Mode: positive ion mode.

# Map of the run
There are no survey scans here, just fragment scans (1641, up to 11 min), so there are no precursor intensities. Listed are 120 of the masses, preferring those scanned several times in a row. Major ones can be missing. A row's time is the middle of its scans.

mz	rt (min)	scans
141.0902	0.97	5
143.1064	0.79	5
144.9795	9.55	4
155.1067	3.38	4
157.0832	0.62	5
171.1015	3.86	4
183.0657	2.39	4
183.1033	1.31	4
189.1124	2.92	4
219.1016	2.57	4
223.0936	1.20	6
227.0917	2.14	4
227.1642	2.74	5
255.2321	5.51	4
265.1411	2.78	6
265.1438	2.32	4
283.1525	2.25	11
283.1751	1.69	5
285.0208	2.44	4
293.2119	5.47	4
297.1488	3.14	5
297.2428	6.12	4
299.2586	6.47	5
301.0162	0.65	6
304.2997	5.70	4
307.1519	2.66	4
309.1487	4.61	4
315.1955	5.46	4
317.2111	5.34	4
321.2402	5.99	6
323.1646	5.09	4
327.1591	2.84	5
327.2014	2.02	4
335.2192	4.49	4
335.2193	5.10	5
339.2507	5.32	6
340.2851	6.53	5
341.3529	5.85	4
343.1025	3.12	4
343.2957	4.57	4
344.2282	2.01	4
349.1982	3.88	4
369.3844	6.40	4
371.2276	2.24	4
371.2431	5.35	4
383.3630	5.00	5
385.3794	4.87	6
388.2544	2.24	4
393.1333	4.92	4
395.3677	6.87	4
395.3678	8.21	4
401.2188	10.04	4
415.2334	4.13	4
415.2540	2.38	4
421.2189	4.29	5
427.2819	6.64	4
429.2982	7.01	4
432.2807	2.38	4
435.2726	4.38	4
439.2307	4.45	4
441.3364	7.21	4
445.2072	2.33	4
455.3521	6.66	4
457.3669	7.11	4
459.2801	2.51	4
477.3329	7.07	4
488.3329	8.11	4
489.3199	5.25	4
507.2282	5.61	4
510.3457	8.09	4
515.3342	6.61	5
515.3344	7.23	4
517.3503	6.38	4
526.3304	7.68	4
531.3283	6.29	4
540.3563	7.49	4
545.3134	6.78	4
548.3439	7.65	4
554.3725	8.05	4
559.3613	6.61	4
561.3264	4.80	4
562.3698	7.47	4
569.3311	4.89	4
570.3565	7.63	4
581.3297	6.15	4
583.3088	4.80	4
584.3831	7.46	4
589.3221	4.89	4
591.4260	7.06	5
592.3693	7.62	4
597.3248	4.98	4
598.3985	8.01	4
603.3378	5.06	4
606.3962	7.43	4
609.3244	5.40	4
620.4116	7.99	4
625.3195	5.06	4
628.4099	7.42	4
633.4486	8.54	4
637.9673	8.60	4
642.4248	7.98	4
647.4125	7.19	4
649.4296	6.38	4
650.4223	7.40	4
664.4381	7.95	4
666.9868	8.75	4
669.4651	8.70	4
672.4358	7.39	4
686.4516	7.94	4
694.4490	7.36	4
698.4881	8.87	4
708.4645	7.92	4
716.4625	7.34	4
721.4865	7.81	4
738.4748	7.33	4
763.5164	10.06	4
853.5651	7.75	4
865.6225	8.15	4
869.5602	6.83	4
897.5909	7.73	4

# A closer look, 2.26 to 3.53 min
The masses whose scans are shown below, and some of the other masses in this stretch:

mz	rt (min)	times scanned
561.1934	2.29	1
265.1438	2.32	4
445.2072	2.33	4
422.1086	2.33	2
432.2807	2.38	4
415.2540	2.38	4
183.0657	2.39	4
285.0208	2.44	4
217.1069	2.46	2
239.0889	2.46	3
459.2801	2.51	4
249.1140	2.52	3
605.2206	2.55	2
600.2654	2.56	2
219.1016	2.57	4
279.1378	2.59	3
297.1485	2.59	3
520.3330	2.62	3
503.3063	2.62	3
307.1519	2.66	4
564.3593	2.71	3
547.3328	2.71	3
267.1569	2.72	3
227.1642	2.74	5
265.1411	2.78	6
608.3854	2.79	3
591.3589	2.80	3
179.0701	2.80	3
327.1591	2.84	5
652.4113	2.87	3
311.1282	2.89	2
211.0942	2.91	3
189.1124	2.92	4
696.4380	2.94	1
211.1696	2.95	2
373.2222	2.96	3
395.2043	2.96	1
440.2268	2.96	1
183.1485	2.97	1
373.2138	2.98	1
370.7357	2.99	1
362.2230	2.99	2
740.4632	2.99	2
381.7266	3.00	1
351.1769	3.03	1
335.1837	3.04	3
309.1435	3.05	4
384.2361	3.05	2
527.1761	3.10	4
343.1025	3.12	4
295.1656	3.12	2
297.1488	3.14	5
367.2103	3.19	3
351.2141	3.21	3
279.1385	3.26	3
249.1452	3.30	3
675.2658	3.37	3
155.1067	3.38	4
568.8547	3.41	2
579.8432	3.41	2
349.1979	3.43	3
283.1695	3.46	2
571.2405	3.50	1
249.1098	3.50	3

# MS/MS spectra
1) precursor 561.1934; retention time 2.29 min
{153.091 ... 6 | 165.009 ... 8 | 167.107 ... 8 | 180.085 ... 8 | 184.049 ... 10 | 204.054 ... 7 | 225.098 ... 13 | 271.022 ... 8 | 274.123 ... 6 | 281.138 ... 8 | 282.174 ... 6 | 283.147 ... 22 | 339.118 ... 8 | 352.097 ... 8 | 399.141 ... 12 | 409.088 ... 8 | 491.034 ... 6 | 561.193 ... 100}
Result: Ion formula probably C26H34NaO12+. This ion alone may not settle the call.

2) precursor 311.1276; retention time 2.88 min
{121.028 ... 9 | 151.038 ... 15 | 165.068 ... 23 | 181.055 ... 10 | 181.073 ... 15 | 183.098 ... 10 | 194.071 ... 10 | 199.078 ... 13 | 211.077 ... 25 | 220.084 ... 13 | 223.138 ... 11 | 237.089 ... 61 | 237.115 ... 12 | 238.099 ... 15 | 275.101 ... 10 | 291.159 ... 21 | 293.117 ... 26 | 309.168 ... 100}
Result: Ion formula probably C19H19O4+.

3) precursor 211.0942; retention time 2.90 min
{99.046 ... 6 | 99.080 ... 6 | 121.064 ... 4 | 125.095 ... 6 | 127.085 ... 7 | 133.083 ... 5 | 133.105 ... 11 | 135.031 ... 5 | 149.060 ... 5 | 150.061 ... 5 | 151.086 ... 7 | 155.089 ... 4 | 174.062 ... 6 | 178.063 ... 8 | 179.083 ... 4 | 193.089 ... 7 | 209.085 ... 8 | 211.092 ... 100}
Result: Ion formula probably C9H16NaO4+. A better scan would help confirm this.

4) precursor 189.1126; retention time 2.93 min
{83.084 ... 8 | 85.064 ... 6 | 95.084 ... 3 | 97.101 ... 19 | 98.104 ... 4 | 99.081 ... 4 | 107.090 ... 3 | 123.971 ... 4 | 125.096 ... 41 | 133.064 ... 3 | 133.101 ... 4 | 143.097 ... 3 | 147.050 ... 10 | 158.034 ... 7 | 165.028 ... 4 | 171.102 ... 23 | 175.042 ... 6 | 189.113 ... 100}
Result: Likely formula C9H16O4 ([M+H]+, ion C9H17O4+). Confidence 0.90.
Candidates for C9H16O4 [M+H]+, with the chance of each: Azelaic acid, O=C(O)CCCCCCCC(=O)O: 10% | not listed: 90%
Peak assignments: 189.113 C9H17O4+ (precursor) | 171.102 C9H15O3+ (loss of H2O) | 125.096 C8H13O+ (loss of CH2O2 + H2O) | 99.081 C6H11O+ (loss of C3H6O3) | 97.101 C7H13+ (loss of C2H4O4) | 85.064 C5H9O+

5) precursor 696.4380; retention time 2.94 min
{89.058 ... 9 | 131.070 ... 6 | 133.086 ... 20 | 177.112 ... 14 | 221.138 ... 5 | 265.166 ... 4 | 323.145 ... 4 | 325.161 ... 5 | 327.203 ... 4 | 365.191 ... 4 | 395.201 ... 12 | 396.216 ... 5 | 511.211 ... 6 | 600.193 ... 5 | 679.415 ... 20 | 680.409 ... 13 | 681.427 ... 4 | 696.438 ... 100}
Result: Ion formula probably C30H66NO16+. A better scan would help confirm this.

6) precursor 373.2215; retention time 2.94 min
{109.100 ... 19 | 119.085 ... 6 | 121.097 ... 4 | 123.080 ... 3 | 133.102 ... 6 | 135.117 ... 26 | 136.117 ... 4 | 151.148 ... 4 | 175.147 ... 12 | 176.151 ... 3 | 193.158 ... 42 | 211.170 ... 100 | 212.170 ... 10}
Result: Tentatively CC1=C(CCC(C)OC2OC(CO)C(O)C(O)C2O)C(C)(C)CC(=O)C1 or a related isomer (C19H32O7, [M+H]+). Confidence 0.56. Likely class: Fatty Acyls.
Peak assignments: 211.170 C13H23O2+ | 193.158 C13H21O+ | 175.147 C13H19+ | 135.117 C10H15+ | 119.085 C9H11+

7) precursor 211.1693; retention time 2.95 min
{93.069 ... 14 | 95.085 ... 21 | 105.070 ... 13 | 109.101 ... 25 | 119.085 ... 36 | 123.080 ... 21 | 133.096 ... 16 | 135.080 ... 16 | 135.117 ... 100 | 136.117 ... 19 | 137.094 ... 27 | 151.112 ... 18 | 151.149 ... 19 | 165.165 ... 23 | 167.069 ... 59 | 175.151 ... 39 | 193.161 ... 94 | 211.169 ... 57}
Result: Composition C13H23O2+; not identified further. A better scan would help confirm this.

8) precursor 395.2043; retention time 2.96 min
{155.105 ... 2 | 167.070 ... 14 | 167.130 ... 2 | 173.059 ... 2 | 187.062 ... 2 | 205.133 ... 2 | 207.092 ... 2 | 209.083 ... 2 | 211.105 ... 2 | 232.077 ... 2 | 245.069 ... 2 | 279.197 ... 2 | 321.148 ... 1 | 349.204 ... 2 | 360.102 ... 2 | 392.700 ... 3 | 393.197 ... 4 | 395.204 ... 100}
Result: Elutes with scan 6, and the two masses fit one molecule, C19H32O7, as [M+H]+ there and [M+Na]+ here. So this ion is probably C19H32NaO7+.

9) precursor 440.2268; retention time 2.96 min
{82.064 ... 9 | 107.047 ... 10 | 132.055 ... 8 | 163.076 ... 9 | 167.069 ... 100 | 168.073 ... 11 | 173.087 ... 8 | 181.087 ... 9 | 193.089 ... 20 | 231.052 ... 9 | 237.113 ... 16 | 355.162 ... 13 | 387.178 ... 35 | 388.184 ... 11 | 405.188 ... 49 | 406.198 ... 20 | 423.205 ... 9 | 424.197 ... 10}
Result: Ion formula probably C22H34NO8+. Confidence 0.83.
Peak assignments: 424.197 C21H30NO8+ (loss of CH4) | 406.198 C22H30O7+• | 387.178 C22H27O6+ (loss of 2 H2O + NH3) | 355.162 C17H25NO7+• | 237.113 C16H15NO+• | 193.089 C14H11N+• | 167.069 C9H11O3+ | 163.076 C10H11O2+

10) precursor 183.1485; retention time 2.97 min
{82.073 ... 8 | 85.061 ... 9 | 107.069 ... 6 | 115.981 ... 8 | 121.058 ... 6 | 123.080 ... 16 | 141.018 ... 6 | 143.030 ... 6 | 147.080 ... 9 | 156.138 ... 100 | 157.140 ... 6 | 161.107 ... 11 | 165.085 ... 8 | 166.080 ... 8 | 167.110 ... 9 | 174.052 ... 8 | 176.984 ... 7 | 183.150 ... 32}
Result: Likely formula C10H18N2O ([M+H]+, ion C10H19N2O+). A better scan would help confirm this. Confidence 0.90.
Peak assignments: 183.150 C10H19N2O+ (precursor) | 156.138 C9H18NO+ (loss of HCN) | 123.080 C8H11O+ (loss of C2H8N2)

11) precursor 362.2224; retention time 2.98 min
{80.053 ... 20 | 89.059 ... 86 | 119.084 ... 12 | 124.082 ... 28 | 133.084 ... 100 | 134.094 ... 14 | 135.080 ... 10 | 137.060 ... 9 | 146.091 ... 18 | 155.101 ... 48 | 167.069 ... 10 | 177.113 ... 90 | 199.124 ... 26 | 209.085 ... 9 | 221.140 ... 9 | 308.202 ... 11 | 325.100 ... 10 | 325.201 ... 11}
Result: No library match. Formula: undetermined. By mass alone: 137.060 C8H9O2+, 135.080 C9H11O+.

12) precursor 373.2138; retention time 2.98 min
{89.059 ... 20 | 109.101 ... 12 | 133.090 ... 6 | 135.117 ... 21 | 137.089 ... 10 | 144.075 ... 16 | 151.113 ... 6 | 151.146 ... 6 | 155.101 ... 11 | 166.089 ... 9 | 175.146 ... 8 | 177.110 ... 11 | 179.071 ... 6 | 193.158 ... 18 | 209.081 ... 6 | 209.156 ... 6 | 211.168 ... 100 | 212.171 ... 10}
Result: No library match. Formula: undetermined. By mass alone: 135.117 C10H15+, 109.101 C8H13+, 89.059 C4H9O2+. Commonly read as 89.059 (polyethylene glycol unit), though other structures fit.

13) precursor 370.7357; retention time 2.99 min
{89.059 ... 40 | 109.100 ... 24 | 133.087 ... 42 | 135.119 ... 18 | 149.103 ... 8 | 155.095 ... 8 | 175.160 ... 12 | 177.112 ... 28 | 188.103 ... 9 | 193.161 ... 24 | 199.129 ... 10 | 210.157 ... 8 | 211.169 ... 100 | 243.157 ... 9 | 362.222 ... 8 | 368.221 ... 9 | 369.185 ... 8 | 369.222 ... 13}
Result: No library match. Formula: undetermined. By mass alone: 109.100 C8H13+, 89.059 C4H9O2+. Commonly read as 89.059 (polyethylene glycol unit), though other structures fit.

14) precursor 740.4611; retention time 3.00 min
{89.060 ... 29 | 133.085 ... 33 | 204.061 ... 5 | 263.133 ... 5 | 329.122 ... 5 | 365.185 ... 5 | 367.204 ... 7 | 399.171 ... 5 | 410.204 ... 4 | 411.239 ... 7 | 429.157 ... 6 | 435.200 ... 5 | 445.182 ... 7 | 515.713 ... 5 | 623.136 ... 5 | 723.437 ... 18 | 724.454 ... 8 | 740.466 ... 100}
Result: Ion formula probably C32H70NO17+. A better scan would help confirm this.

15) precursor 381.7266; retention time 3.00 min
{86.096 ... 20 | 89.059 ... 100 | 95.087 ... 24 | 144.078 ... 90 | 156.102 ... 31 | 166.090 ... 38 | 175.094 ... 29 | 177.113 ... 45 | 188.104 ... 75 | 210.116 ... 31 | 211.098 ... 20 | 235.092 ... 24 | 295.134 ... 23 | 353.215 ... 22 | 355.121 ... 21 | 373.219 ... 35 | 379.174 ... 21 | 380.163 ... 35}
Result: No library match. Formula: undetermined. By mass alone: 156.102 C8H14NO2+, 89.059 C4H9O2+, 86.096 C5H12N+. Commonly read as 89.059 (polyethylene glycol unit), 86.096 (leucine or isoleucine immonium), though other structures fit.

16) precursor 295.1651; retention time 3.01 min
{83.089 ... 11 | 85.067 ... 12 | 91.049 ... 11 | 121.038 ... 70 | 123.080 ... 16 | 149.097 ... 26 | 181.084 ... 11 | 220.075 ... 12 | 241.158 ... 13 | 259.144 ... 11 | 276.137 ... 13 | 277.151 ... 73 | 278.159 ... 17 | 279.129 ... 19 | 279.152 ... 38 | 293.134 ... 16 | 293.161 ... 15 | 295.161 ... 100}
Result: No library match. Formula: undetermined. Mass differences fit 2 H2O to 259.144. By mass alone: 149.097 C10H13O+.

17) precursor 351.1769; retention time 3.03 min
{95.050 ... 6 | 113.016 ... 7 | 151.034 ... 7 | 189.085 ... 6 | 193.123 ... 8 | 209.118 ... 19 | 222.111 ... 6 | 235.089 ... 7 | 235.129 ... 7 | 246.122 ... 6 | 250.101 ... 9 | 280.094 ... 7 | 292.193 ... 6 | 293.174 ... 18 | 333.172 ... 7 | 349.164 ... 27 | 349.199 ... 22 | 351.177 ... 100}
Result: Ion formula probably C17H28NaO6+. A better scan would help confirm this.

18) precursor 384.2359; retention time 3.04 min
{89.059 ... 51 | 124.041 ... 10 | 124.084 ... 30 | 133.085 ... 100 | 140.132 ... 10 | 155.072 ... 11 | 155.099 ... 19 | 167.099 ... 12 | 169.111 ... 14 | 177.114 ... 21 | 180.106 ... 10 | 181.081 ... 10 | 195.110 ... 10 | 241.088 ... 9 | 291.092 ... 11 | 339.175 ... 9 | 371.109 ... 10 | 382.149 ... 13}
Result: Ion formula probably C20H34NO6+. A better scan would help confirm this.

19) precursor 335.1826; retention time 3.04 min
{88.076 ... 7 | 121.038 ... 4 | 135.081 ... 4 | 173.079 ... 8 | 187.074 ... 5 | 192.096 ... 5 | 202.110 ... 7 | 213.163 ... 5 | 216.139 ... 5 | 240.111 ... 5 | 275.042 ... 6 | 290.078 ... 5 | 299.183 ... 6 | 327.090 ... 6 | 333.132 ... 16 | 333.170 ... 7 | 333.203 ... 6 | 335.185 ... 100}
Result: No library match. Formula: undetermined. By mass alone: 135.081 C9H11O+, 88.076 C4H10NO+.

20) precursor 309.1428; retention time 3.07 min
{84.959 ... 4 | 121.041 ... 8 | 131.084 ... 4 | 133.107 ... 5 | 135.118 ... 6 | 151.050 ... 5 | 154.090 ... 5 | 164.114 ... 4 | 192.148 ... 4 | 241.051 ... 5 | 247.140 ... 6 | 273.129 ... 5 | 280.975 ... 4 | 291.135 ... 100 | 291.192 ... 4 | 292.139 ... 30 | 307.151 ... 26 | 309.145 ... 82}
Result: Likely formula C15H20N2O5 ([M+H]+, ion C15H21N2O5+). A better scan would help confirm this. Confidence 0.76.
Peak assignments: 309.145 C15H21N2O5+ (precursor) | 291.135 C15H19N2O4+ (loss of H2O) | 151.050 C7H7N2O2+

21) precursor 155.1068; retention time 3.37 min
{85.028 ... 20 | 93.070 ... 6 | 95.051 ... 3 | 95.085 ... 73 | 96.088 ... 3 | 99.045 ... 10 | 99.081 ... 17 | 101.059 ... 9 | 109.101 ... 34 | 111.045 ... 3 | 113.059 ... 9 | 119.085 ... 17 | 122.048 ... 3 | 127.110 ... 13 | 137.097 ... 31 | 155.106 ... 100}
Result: Composition C9H15O2+; not identified further. Confidence 1.00.
Peak assignments: 155.106 C9H15O2+ (precursor) | 137.097 C9H13O+ (loss of H2O) | 119.085 C9H11+ (loss of 2 H2O) | 113.059 C6H9O2+ (loss of C3H6) | 109.101 C8H13+ (loss of CH2O2) | 101.059 C5H9O2+ (loss of C4H6) | 99.081 C6H11O+ (loss of C3H4O) | 95.085 C7H11+ (loss of C2H4O2) | 93.070 C7H9+ (loss of C2H6O2) | 85.028 C4H5O2+ (loss of C5H10)

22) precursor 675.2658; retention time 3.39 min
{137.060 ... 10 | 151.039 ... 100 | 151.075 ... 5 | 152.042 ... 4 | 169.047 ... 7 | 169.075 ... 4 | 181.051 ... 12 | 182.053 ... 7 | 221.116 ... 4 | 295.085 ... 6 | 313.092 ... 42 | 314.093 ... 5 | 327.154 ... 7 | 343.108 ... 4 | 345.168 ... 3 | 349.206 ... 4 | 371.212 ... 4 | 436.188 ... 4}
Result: Likely formula C34H42O14 ([M+H]+, ion C34H43O14+). Confidence 0.94.
Candidates for C34H42O14 [M+H]+, with the chance of each: COc1cc(CC(CO)C(CO)Cc2ccc(OC3OC(COC(=O)c4ccc(O)c(OC)c4)C(O)C(O)C3O)c(OC)c2)ccc1O: 44% | not listed: 56%
Peak assignments: 313.092 C14H17O8+ | 151.075 C9H11O2+ | 151.039 C8H7O3+ | 137.060 C8H9O2+

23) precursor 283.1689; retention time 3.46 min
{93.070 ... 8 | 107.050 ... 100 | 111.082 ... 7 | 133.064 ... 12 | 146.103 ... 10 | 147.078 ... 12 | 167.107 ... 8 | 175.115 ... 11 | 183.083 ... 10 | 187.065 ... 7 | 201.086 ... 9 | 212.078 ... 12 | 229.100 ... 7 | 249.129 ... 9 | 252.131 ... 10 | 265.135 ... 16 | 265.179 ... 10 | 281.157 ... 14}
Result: Composition C19H23O2+; not identified further. Confidence 0.96.
Peak assignments: 167.107 C10H15O2+ | 133.064 C9H9O+ | 107.050 C7H7O+ | 93.070 C7H9+

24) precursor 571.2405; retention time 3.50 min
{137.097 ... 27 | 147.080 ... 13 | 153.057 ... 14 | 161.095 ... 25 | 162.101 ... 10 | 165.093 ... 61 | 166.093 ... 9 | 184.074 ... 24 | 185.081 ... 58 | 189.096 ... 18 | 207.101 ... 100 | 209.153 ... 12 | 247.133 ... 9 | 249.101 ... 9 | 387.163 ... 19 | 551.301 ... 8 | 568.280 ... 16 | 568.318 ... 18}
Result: Ion formula probably C27H39O13+. A better scan would help confirm this.

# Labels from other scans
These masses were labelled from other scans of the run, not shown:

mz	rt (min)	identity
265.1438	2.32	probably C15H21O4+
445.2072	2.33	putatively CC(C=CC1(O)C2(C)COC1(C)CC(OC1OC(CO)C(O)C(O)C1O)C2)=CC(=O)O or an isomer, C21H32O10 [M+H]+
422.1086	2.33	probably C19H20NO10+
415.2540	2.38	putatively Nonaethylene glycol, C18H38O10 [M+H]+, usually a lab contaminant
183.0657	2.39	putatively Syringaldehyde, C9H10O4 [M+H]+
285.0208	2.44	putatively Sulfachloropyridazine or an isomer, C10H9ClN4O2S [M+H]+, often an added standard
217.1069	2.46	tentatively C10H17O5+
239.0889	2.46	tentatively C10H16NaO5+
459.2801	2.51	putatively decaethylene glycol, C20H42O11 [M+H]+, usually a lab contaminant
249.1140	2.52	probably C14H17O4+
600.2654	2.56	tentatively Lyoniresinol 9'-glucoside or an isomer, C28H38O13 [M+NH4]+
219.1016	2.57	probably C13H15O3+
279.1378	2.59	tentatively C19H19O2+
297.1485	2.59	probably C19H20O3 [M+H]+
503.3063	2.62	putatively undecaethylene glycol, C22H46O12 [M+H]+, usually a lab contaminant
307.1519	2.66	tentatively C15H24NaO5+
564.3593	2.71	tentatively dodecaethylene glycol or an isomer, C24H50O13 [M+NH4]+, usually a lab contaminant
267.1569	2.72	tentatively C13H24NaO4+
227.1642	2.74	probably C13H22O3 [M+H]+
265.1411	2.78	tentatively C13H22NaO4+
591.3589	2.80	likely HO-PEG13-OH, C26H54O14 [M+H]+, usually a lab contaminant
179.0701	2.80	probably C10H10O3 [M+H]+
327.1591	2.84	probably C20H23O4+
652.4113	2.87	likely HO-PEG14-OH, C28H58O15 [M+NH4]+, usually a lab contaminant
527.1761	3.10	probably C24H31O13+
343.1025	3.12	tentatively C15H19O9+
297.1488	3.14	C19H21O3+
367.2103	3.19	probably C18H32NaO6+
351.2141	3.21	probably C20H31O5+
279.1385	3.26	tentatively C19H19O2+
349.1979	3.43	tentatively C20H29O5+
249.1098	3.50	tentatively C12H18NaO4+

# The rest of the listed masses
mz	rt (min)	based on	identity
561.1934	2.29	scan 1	tentatively C26H34NaO12+
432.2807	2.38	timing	probably [M+NH4]+ of the molecule that gives 415.2540 (putatively Nonaethylene glycol), usually a lab contaminant
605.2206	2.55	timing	probably [M+Na]+ of the molecule that gives 600.2654 (tentatively Lyoniresinol 9'-glucoside or an isomer)
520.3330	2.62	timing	probably [M+NH4]+ of the molecule that gives 503.3063 (putatively undecaethylene glycol), usually a lab contaminant
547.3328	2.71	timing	probably [M+H]+ of the molecule that gives 564.3593 (tentatively dodecaethylene glycol or an isomer), usually a lab contaminant
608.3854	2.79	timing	probably [M+NH4]+ of the molecule that gives 591.3589 (likely HO-PEG13-OH), usually a lab contaminant
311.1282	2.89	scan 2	tentatively C19H19O4+
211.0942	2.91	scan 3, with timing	probably [M+Na]+ of the molecule that gives 189.1124 (C9H16O4)
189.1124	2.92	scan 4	probably C9H16O4 [M+H]+
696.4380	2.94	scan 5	tentatively C30H66NO16+, in a PEG-type series, so probably a contaminant
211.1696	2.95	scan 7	probably C13H23O2+
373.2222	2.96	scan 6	tentatively CC1=C(CCC(C)OC2OC(CO)C(O)C(O)C2O)C(C)(C)CC(=O)C1 or an isomer, C19H32O7 [M+H]+
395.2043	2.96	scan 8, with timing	probably [M+Na]+ of the molecule that gives 373.2222 (C19H32O7)
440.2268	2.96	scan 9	tentatively C22H34NO8+
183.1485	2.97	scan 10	probably C10H18N2O [M+H]+
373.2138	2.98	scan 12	unknown
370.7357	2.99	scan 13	unknown
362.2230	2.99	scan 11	unknown
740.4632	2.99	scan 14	tentatively C32H70NO17+, in a PEG-type series, so probably a contaminant
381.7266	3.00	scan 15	unknown
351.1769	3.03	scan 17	tentatively C17H28NaO6+
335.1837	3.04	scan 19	unknown
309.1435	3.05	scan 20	probably C15H20N2O5 [M+H]+
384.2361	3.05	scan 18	tentatively C20H34NO6+, in a PEG-type series, so probably a contaminant
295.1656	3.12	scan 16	unknown
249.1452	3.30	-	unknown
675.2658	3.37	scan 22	probably C34H42O14 [M+H]+
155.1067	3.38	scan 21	C9H15O2+
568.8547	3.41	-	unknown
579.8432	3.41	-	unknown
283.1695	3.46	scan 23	C19H23O2+
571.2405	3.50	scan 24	tentatively C27H39O13+

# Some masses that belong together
- At 2.38 min, 2 masses probably come from one molecule, putatively Nonaethylene glycol (C18H38O10), usually a lab contaminant: 415.2540 [M+H]+ and 432.2807 [M+NH4]+.
- At 2.56 min, 2 masses probably come from one molecule, tentatively Lyoniresinol 9'-glucoside or an isomer (C28H38O13): 600.2654 [M+NH4]+ and 605.2206 [M+Na]+.
- At 2.62 min, 2 masses probably come from one molecule, putatively undecaethylene glycol (C22H46O12), usually a lab contaminant: 503.3063 [M+H]+ and 520.3330 [M+NH4]+.
- At 2.71 min, 2 masses probably come from one molecule, tentatively dodecaethylene glycol or an isomer (C24H50O13), usually a lab contaminant: 564.3593 [M+NH4]+ and 547.3328 [M+H]+.
- At 2.80 min, 2 masses probably come from one molecule, likely HO-PEG13-OH (C26H54O14), usually a lab contaminant: 591.3589 [M+H]+ and 608.3854 [M+NH4]+.
- At 2.92 min, 2 masses probably come from one molecule, C9H16O4: 189.1124 [M+H]+ and 211.0942 [M+Na]+.
- At 2.96 min, 2 masses probably come from one molecule, tentatively CC1=C(CCC(C)OC2OC(CO)C(O)C(O)C2O)C(C)(C)CC(=O)C1 or an isomer (C19H32O7): 373.2222 [M+H]+ and 395.2043 [M+Na]+.